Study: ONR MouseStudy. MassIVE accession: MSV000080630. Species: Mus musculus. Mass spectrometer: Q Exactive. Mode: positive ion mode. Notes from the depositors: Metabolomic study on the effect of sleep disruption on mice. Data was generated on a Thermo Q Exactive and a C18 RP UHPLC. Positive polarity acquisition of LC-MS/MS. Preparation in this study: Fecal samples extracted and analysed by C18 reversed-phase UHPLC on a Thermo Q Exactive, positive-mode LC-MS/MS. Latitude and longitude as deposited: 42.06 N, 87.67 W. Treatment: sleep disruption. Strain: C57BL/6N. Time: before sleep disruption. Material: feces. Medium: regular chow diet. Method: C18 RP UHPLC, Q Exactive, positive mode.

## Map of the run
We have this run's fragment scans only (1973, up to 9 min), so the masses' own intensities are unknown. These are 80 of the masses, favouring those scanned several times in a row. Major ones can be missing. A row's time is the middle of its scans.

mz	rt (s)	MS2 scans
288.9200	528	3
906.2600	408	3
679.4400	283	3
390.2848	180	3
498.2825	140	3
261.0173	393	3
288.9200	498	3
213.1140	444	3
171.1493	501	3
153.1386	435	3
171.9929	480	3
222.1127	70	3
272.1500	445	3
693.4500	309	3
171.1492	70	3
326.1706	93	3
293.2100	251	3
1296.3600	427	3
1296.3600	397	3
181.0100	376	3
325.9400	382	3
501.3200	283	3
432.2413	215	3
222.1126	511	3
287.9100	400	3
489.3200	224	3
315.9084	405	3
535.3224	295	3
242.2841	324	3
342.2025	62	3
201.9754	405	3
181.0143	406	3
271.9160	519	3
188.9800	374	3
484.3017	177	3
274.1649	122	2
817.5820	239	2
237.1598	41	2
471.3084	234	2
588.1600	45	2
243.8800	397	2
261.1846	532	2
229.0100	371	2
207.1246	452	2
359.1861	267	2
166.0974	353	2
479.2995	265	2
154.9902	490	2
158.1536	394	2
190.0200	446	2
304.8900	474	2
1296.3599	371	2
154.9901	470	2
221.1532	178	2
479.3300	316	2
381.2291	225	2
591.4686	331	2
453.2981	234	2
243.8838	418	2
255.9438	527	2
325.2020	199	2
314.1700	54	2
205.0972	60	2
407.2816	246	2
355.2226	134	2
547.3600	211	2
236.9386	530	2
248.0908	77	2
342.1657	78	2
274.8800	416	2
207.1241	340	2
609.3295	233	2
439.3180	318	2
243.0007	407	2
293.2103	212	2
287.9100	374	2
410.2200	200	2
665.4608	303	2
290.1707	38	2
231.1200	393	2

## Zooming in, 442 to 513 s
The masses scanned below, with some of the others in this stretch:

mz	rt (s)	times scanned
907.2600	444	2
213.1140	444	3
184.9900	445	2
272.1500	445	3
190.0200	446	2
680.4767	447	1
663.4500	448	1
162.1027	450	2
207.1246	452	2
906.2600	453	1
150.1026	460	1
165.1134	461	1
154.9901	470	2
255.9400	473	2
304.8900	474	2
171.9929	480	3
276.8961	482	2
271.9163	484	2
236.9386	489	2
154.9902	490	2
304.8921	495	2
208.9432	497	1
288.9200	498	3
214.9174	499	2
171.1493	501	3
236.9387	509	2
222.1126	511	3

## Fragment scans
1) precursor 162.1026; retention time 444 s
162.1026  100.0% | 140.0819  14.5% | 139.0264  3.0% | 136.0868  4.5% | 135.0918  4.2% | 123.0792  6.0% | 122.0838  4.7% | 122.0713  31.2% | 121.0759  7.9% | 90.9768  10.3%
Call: C9H12N3+; most likely C9H11N3 as [M+H]+. No structure assigned. (p = 0.91).
Peak assignments:
  121.0759: C7H9N2+ (loss of C2H3N)
  122.0713: C6H8N3+ (loss of C3H4)
  122.0838: C7H10N2+•
  123.0792: C6H9N3+•
  135.0918: C8H11N2+ (loss of HCN)
  136.0868: C7H10N3+ (loss of C2H2)
  162.1026: precursor

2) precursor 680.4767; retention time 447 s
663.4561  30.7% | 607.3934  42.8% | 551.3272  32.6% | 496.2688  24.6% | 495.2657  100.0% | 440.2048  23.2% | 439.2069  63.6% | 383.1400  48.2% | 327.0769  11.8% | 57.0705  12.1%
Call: [M+NH4]+ of C42H63O4P, probably Tris(2,4-di-tert-butylphenyl)phosphate, CC(C)(C)c1ccc(OP(=O)(Oc2ccc(C(C)(C)C)cc2C(C)(C)C)Oc2ccc(C(C)(C)C)cc2C(C)(C)C)c(C(C)(C)C)c1. (p = 0.71). Class: Organic phosphoric acids and derivatives.
Possible structures for C42H63O4P [M+NH4]+ (probability):
  Tris(2,4-di-tert-butylphenyl)phosphate, CC(C)(C)c1ccc(OP(=O)(Oc2ccc(C(C)(C)C)cc2C(C)(C)C)Oc2ccc(C(C)(C)C)cc2C(C)(C)C)c(C(C)(C)C)c1 0.71
  none of these 0.29
Peak assignments:
  57.0705: C4H9+ from *C(C)(C)C
  327.0769: C18H16O4P+
  383.1400: C22H24O4P+
  495.2657: C30H40O4P+
  551.3272: C34H48O4P+
  607.3934: C38H56O4P+ (loss of C4H11N)
  663.4561: C42H64O4P+ (loss of NH3)

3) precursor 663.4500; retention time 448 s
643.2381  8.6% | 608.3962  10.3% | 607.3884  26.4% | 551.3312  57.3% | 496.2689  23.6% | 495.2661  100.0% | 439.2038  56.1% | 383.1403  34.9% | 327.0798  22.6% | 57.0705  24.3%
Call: Comes out with scan 2, and together they fit one molecule, C42H63O4P, as [M+NH4]+ there and [M+H]+ here. Level 3: C42H63O4P | [M+H]+ | Tris(2,4-di-tert-butylphenyl)phosphate or isomer | CC(C)(C)c1ccc(OP(=O)(Oc2ccc(C(C)(C)C)cc2C(C)(C)C)Oc2ccc(C(C)(C)C)cc2C(C)(C)C)c(C(C)(C)C)c1. Class: Organic acids and derivatives / Organic phosphoric acids and derivatives.
Peak assignments:
  383.1403: C22H24O4P+
  439.2038: C26H32O4P+
  495.2661: C30H40O4P+
  551.3312: C34H48O4P+
  607.3884: C38H56O4P+ (loss of C4H8)
  608.3962: C38H57O4P+•

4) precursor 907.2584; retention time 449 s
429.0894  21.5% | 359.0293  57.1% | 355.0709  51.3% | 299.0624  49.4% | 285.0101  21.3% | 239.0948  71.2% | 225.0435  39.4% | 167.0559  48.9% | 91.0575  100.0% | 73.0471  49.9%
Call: Reads as siloxane background ion. (p = 0.95)

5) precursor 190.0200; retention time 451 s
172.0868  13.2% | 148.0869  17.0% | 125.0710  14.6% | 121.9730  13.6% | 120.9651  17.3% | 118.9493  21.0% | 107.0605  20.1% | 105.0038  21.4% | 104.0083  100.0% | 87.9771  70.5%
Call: No confident match or formula.

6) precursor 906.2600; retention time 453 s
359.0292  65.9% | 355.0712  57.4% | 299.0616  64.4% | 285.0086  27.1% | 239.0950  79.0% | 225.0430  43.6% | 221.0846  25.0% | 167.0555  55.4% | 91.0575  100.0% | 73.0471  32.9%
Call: Reads as siloxane background ion. (p = 0.95)

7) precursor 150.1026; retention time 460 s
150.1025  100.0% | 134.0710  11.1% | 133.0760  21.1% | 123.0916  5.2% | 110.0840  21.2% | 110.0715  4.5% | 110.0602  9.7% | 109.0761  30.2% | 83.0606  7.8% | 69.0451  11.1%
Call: The ion is C8H12N3+. (p = 1.00).
Peak assignments:
  69.0451: C3H5N2+ (loss of C5H7N)
  83.0606: C4H7N2+ (loss of C4H5N)
  109.0761: C6H9N2+ (loss of C2H3N)
  110.0715: C5H8N3+ (loss of C3H4)
  123.0916: C7H11N2+ (loss of HCN)
  133.0760: C8H9N2+ (loss of NH3)
  134.0710: C7H8N3+ (loss of CH4)
  150.1025: precursor

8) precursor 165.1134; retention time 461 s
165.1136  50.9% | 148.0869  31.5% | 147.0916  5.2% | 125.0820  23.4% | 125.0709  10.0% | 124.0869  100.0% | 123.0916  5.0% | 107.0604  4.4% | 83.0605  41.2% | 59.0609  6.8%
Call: The ion is C8H13N4+. (p = 1.00).
Peak assignments:
  59.0609: C2H7N2+
  83.0605: C4H7N2+ (loss of C4H6N2)
  107.0604: C6H7N2+ (loss of C2H6N2)
  123.0916: C7H11N2+ (loss of CH2N2)
  124.0869: C6H10N3+ (loss of C2H3N)
  125.0820: C5H9N4+ (loss of C3H4)
  148.0869: C8H10N3+ (loss of NH3)
  165.1136: precursor

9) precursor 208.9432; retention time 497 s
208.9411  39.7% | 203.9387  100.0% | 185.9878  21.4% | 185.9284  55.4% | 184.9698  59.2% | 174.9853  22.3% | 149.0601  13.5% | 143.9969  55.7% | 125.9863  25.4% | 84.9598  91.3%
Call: Reads as inorganic or metal-containing ion. (p = 0.80)

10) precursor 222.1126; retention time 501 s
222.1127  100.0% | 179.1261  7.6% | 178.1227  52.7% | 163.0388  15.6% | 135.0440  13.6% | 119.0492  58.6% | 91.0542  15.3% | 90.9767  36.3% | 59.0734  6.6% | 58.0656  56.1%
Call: The ion is C12H16NO3+. (p = 1.00).
Possible structures for C12H16NO3 [M]+ (probability):
  C[N+](C)(C)CC(=O)c1ccc(C(=O)O)cc1 (in silico) 0.09
  C[N+](C)(C)C(C(=O)O)C(=O)c1ccccc1 (in silico) 0.07
  none of these 0.84
Peak assignments:
  58.0656: C3H8N+
  91.0542: C7H7+
  119.0492: C8H7O+
  135.0440: C8H7O2+ (loss of C4H9NO)
  163.0388: C9H7O3+ (loss of C3H9N)
  178.1227: C11H16NO+ (loss of CO2)
  222.1127: precursor

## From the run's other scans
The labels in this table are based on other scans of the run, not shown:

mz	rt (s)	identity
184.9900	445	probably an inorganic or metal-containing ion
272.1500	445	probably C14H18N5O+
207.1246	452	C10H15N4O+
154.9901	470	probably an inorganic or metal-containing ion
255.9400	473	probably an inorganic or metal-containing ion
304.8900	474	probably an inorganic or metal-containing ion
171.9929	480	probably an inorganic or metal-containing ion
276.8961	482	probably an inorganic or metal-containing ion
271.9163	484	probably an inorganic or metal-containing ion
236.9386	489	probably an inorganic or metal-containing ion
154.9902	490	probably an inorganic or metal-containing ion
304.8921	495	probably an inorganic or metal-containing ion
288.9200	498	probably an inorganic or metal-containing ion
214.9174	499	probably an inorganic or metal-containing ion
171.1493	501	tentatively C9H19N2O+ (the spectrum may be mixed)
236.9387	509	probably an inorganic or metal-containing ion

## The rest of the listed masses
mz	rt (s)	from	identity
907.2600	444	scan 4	probably a siloxane background ion
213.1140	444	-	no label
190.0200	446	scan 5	no label
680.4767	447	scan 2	likely Tris(2,4-di-tert-butylphenyl)phosphate, C42H63O4P [M+NH4]+, usually a lab contaminant
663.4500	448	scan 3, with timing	probably [M+H]+ of the molecule that gives 680.4767 (likely Tris(2,4-di-tert-butylphenyl)phosphate), usually a lab contaminant
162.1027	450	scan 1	probably C9H11N3 [M+H]+
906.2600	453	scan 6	probably a siloxane background ion
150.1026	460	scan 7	C8H12N3+
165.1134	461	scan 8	C8H13N4+
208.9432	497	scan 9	probably an inorganic or metal-containing ion
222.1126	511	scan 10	C12H16NO3+

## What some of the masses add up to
- At 447 s, 2 masses probably come from one molecule, likely Tris(2,4-di-tert-butylphenyl)phosphate (C42H63O4P), usually a lab contaminant: 680.4767 [M+NH4]+ and 663.4500 [M+H]+.